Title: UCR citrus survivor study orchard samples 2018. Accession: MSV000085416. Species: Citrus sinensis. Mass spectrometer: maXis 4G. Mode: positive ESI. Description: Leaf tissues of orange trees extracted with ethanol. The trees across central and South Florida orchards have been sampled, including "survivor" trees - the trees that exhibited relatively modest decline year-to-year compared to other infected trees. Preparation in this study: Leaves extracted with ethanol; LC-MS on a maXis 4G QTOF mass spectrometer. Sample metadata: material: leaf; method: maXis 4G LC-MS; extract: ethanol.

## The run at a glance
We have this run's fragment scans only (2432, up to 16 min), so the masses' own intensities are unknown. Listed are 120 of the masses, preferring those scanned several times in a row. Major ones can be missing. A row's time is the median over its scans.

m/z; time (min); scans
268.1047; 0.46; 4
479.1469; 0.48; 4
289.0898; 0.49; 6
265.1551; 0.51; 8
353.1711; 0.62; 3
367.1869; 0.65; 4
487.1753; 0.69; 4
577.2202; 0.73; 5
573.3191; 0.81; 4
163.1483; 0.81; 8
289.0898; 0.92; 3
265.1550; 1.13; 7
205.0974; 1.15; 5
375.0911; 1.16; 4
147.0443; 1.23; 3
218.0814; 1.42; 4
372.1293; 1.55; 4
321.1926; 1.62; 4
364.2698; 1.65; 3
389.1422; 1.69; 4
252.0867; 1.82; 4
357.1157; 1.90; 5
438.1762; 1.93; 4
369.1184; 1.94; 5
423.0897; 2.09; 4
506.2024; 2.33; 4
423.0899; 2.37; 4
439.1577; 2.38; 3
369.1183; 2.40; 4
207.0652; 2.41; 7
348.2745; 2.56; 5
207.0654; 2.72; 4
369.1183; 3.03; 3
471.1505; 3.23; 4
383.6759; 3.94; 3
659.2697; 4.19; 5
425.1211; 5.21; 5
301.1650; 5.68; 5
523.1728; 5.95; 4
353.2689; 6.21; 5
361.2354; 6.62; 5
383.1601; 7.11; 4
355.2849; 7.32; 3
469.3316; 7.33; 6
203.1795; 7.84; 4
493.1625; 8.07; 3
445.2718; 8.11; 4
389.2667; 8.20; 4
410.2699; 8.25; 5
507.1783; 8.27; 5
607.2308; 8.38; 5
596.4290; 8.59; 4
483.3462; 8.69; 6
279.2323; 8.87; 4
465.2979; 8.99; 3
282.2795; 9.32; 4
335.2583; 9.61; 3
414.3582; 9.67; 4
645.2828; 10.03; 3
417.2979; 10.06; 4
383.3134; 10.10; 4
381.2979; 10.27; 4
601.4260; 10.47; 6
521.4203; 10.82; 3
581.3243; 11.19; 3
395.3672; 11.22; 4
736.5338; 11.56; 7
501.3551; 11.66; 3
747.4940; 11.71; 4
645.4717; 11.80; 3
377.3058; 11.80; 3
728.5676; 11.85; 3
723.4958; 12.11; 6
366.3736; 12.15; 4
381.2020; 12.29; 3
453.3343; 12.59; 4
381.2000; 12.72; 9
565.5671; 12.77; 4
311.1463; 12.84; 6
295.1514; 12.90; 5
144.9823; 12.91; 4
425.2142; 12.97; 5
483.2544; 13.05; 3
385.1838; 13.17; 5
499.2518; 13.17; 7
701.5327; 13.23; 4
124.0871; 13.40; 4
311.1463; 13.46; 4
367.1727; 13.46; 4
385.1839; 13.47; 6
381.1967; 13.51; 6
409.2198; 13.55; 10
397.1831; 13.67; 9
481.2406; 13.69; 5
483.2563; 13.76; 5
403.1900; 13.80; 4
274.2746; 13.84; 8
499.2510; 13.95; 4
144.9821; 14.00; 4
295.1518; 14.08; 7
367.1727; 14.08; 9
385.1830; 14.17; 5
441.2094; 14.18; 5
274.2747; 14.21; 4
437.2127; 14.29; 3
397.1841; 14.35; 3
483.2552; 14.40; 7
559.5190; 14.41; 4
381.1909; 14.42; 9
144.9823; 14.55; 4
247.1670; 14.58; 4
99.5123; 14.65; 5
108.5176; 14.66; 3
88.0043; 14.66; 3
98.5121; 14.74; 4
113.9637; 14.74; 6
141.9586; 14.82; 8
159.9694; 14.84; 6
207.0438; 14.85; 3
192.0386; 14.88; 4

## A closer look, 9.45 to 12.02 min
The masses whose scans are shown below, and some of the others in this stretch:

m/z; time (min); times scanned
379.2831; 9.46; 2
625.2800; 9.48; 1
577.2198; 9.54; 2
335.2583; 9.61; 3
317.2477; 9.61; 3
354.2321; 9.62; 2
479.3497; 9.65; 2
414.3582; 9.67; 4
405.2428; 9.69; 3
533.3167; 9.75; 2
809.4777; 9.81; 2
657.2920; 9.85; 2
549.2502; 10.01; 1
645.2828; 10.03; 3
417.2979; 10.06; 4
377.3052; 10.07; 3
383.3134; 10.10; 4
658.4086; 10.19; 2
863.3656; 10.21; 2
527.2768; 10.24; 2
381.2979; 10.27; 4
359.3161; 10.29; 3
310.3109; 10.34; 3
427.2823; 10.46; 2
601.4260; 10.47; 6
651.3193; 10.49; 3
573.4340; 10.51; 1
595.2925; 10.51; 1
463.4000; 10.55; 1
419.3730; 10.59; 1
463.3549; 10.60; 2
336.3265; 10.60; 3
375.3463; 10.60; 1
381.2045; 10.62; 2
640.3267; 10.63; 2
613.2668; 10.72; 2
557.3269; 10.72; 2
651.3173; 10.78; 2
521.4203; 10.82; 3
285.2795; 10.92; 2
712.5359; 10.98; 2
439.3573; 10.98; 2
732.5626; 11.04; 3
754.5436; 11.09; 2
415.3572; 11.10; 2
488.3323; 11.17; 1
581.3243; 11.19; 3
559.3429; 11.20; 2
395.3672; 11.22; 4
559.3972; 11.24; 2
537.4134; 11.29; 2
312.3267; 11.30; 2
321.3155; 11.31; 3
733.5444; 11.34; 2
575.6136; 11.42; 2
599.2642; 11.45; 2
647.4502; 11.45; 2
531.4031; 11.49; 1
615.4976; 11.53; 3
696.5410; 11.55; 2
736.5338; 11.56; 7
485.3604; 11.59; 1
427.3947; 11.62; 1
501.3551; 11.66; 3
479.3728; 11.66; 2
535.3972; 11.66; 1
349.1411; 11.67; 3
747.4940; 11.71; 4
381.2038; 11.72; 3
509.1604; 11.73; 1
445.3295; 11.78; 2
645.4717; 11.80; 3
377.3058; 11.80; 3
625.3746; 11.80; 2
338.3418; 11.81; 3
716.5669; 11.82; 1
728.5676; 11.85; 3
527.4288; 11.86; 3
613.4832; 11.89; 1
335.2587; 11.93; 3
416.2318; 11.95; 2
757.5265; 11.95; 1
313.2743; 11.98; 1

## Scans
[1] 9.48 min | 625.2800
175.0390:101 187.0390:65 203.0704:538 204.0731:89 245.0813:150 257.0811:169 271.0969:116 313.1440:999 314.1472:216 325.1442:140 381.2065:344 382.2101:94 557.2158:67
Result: The ion is C38H41O8+. (p = 1.00). Likely class: Coumarins and derivatives.
Peak formulas, by exact mass: 175.0390 = C10H7O3+; 187.0390 = C11H7O3+; 203.0704 = C12H11O3+; 245.0813 = C14H13O4+; 257.0811 = C15H13O4+; 271.0969 = C16H15O4+; 313.1440 = C19H21O4+; 325.1442 = C20H21O4+; 381.2065 = C24H29O4+; 557.2158 = C33H33O8+ (C5H8 lost)

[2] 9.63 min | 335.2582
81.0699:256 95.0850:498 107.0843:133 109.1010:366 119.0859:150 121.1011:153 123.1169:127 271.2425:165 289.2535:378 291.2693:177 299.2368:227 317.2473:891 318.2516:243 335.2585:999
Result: Level 3: related to the [M+H]+ ion of copalic acid, C=C1CCC2C(C)(C)CCCC2(C)C1CCC(C)=CC(=O)O, with +CH2O (+30.0106 Da). That gives C21H34O3 ([M+H]+). The link is tentative.
Peak formulas, by exact mass: 81.0699 = C6H9+; 95.0850 = C7H11+; 109.1010 = C8H13+; 119.0859 = C9H11+; 121.1011 = C9H13+; 123.1169 = C9H15+; 289.2535 = C20H33O+ (CH2O2 lost); 299.2368 = C21H31O+ (2 H2O lost); 317.2473 = C21H33O2+ (H2O lost); 335.2585 = C21H35O3+ (precursor)

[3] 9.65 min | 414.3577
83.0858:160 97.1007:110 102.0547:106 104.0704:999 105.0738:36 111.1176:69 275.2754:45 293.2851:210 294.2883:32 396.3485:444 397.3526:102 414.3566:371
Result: The ion is C24H48NO4+. (p = 1.00). Likely class: Carboxylic acids and derivatives.
Peak formulas, by exact mass: 83.0858 = C6H11+; 97.1007 = C7H13+; 102.0547 = C4H8NO2+; 104.0704 = C4H10NO2+; 111.1176 = C8H15+; 414.3566 = C24H48NO4+ (precursor)

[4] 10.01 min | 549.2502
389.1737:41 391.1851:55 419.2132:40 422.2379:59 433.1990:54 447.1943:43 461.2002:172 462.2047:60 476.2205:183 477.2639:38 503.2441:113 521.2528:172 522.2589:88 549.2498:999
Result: Tentative composition C33H33N4O4+. (p = 0.59).
Peak formulas, by exact mass: 389.1737 = C25H25O4+ (C8H8N4 lost); 433.1990 = C25H27N3O4+•; 447.1943 = C31H27O3+ (C2H6N4O lost); 477.2639 = C31H33N4O+ (C2O3 lost); 503.2441 = C32H31N4O2+ (CH2O2 lost); 521.2528 = C32H33N4O3+ (CO lost); 549.2498 = C33H33N4O4+ (precursor)

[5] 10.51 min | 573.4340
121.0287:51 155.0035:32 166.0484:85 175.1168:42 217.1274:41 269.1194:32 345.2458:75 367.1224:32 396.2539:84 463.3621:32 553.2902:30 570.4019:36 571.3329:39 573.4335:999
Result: Tentative composition C30H62NaO8+. Another ion of the same compound would help confirm this.

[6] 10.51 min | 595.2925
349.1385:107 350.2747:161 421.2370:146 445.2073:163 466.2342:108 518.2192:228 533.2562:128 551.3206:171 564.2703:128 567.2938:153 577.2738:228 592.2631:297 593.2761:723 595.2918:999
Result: Tentative composition C35H39N4O5+. A better scan would help confirm this.

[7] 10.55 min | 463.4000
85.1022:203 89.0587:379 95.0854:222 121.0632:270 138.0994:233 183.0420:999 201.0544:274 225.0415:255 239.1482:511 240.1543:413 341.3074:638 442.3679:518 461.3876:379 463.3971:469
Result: Tentative composition C26H55O6+. A better scan would help confirm this. Much of the strong signal is not assigned to this ion.

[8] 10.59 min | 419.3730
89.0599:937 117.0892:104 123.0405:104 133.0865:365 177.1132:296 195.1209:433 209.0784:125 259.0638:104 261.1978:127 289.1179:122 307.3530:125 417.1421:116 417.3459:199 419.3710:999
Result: Likely formula C24H50O5 ([M+H]+, ion C24H51O5+).

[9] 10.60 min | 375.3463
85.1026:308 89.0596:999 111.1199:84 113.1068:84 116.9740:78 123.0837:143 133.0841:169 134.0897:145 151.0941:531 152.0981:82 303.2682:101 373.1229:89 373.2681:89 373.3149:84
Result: Tentative composition C22H47O4+.

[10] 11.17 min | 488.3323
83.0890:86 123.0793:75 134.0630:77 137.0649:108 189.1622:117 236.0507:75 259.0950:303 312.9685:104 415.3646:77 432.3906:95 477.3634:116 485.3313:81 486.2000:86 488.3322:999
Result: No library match. No formula scored well.

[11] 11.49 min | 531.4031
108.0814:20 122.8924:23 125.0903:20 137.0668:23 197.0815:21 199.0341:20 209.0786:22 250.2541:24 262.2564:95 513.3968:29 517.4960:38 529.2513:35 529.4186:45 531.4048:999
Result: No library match. No formula scored well.

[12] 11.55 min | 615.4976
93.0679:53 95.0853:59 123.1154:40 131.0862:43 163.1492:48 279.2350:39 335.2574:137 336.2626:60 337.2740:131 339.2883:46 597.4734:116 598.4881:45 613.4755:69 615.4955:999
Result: Tentative composition C39H67O5+.

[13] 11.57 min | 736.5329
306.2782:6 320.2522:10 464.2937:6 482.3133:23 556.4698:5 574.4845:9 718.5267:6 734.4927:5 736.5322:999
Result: Tentative composition C40H75NNaO9+.

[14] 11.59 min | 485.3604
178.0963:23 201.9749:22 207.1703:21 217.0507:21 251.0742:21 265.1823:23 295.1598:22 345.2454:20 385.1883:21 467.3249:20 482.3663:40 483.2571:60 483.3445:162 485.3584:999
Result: The ion is C29H50NaO4+. Another ion of the same compound would help confirm this.

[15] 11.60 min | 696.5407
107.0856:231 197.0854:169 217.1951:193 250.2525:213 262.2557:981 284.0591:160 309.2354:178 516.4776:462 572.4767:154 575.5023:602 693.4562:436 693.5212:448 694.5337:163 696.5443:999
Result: Tentative composition C40H74NO8+.

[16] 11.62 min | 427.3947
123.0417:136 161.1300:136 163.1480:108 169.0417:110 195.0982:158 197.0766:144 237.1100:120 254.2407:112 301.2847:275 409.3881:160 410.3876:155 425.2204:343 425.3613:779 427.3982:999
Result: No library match. No formula scored well. By mass alone: 163.1480 C12H19+.

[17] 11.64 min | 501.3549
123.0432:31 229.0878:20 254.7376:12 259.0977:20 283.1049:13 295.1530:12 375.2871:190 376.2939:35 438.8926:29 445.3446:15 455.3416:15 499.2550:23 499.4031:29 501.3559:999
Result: Tentative composition C29H50NaO5+. Another ion of the same compound would help confirm this. (p = 0.80).
Peak formulas, by exact mass: 123.0432 = C7H7O2+; 295.1530 = C16H23O5+; 375.2871 = C22H40NaO3+ (C7H10O2 lost); 501.3559 = C29H50NaO5+ (precursor)

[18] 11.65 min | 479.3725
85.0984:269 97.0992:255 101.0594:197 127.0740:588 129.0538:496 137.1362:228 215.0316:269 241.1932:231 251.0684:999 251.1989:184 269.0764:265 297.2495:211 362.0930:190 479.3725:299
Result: Tentative composition C29H51O5+. A better scan would help confirm this. Much of the strong signal is not assigned to this ion.

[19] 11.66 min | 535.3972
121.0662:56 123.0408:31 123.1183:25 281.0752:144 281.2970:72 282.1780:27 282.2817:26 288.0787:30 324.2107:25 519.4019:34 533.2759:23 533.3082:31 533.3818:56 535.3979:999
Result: Tentative composition C30H56NaO6+.

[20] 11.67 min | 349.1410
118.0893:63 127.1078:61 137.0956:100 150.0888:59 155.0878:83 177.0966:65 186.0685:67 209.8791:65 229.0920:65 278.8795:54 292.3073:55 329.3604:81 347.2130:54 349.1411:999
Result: The ion is C20H22NaO4+. Another ion of the same compound would help confirm this.

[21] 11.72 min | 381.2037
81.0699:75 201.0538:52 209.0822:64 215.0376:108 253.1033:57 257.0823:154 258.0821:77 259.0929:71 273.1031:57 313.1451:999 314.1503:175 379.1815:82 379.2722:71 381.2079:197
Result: Tentative composition C22H30NaO4+. A better scan would help confirm this.

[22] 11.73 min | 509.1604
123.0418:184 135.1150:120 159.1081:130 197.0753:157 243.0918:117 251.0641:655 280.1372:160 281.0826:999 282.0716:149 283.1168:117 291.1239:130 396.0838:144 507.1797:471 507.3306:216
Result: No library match. No formula scored well.

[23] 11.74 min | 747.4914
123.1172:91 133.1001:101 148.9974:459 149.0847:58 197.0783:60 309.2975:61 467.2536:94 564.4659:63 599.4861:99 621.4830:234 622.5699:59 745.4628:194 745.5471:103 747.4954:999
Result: A weak lead: PS 32:3, C38H68NO10P, [M+NH4]+. (p = 0.58).
Peak formulas, by exact mass: 123.1172 = C9H15+; 133.1001 = C10H13+; 599.4861 = C35H67O7+ (C3H5N2O3P lost); 747.4954 = C38H72N2O10P+ (precursor)

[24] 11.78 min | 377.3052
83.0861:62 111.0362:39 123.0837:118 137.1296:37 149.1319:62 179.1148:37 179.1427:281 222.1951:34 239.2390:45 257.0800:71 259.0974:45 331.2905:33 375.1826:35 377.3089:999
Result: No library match. No formula scored well. By mass alone: 149.1319 C11H17+.

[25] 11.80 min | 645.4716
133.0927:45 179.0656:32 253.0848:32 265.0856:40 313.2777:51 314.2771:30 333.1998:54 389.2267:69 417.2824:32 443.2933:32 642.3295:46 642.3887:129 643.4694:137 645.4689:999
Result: The ion is C37H66NaO7+. A better scan would help confirm this.

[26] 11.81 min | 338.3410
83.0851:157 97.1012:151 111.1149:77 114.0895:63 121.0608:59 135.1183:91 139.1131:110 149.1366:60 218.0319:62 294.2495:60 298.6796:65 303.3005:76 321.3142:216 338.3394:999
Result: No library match. Ranked ion formulas (unconfirmed): C22H44NO+, score 0.24. Precursor loses NH3 to 321.3142. By mass alone: 97.1012 C7H13+, 83.0851 C6H11+.

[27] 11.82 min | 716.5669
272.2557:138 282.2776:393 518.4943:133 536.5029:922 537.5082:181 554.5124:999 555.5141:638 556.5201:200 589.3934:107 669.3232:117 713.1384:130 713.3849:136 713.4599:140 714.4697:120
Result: The ion is C40H78NO9+. (p = 0.94).
Peak formulas, by exact mass: 518.4943 = C34H64NO2+ (C6H14O7 lost); 536.5029 = C34H66NO3+ (C6H12O6 lost); 554.5124 = C34H68NO4+ (C6H10O5 lost); 555.5141 = C38H67O2+

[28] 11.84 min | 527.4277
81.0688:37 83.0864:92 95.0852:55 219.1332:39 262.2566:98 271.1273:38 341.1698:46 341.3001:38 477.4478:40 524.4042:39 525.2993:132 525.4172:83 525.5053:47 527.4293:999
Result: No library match. No formula scored well. By mass alone: 95.0852 C7H11+.

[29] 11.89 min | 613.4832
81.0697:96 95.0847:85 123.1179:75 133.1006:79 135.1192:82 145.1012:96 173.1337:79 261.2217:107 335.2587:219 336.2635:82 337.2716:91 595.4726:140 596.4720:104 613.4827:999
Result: Likely formula C39H64O5 ([M+H]+, ion C39H65O5+). (p = 0.95). Likely class: Glycerolipids.
Peak formulas, by exact mass: 81.0697 = C6H9+; 95.0847 = C7H11+; 133.1006 = C10H13+; 145.1012 = C11H13+; 261.2217 = C18H29O+; 335.2587 = C21H35O3+; 595.4726 = C39H63O4+ (H2O lost); 613.4827 = C39H65O5+ (precursor)

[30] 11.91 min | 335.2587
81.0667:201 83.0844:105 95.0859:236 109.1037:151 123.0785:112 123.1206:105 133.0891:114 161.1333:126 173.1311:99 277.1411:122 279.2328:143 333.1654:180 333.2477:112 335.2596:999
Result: Tentative composition C21H35O3+. May be an in-source fragment.

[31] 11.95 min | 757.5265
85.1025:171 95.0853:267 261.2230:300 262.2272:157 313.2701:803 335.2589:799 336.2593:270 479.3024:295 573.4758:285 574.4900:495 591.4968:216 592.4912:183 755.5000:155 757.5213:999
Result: Tentative composition C45H73O9+. A better scan would help confirm this.

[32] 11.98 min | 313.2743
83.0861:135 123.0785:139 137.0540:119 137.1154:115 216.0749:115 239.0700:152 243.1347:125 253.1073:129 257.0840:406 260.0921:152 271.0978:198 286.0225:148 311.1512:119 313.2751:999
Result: Tentative composition C19H37O3+. A better scan would help confirm this. Much of the strong signal is not assigned to this ion.

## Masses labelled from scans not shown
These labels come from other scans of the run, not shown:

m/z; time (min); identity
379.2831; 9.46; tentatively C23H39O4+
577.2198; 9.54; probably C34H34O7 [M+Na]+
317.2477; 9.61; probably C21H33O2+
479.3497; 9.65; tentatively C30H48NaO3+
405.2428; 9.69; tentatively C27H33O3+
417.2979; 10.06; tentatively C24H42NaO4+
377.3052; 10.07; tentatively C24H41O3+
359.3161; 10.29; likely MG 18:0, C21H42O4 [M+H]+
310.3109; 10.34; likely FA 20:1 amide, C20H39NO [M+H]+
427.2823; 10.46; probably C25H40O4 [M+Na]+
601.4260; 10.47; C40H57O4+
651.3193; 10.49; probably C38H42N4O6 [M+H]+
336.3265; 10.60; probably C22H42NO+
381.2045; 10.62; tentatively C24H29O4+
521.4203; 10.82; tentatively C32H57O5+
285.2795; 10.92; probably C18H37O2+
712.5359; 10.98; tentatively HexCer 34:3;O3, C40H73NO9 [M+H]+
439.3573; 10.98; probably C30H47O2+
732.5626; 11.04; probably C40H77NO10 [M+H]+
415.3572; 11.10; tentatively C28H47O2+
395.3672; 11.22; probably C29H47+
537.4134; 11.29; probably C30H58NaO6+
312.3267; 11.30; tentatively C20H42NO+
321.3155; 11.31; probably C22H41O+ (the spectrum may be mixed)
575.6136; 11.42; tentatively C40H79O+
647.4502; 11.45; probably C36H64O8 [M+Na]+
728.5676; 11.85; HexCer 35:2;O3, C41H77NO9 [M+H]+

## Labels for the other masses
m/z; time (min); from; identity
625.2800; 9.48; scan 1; C38H41O8+
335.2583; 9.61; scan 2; probably C21H34O3 [M+H]+
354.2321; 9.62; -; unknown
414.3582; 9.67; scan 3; C24H48NO4+
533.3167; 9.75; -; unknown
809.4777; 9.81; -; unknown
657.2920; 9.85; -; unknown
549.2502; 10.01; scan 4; tentatively C33H33N4O4+
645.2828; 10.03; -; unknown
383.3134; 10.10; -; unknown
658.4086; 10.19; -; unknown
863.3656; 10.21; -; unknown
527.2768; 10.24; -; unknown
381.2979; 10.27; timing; probably [M+Na]+ of the molecule that gives 359.3161 (likely MG 18:0)
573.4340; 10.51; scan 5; tentatively C30H62NaO8+, in a PEG-type series, so probably a contaminant
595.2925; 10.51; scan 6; tentatively C35H39N4O5+
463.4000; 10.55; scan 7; tentatively C26H55O6+ (the spectrum may be mixed)
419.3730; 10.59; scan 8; probably C24H50O5 [M+H]+
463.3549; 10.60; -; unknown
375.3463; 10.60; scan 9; tentatively C22H47O4+
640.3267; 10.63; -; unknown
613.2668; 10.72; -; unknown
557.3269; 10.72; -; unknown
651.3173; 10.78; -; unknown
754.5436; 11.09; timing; probably [M+Na]+ of the molecule that gives 732.5626 (C40H77NO10)
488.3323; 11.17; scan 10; unknown
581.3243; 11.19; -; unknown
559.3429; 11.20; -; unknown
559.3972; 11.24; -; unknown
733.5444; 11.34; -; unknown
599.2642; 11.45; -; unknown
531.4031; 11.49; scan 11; unknown
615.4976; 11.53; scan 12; tentatively C39H67O5+
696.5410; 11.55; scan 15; tentatively C40H74NO8+
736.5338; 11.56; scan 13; tentatively C40H75NNaO9+
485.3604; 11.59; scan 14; probably C29H50NaO4+
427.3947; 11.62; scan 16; unknown
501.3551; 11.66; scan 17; tentatively C29H50NaO5+
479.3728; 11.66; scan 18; tentatively C29H51O5+ (the spectrum may be mixed)
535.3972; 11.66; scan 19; tentatively C30H56NaO6+
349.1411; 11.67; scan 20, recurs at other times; probably C20H22NaO4+ (perhaps background, or a peak's tail)
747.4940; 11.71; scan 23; tentatively PS 32:3, C38H68NO10P [M+NH4]+
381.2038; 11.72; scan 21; tentatively C22H30NaO4+
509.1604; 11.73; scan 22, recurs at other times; unknown (perhaps background, or a peak's tail)
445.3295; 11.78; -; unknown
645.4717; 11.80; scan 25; probably C37H66NaO7+
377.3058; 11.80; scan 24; unknown
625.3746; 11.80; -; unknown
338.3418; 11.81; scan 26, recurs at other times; unknown (perhaps background, or a peak's tail)
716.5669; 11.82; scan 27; C40H78NO9+
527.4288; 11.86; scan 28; unknown
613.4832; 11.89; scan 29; probably C39H64O5 [M+H]+
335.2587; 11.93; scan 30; tentatively C21H35O3+
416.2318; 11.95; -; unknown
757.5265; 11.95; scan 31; tentatively C45H73O9+
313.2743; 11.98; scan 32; tentatively C19H37O3+ (the spectrum may be mixed)

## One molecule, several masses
- At 10.29 min, 2 masses probably come from one molecule, likely MG 18:0 (C21H42O4): 359.3161 [M+H]+ and 381.2979 [M+Na]+.
- At 11.04 min, 2 masses probably come from one molecule, C40H77NO10: 732.5626 [M+H]+ and 754.5436 [M+Na]+.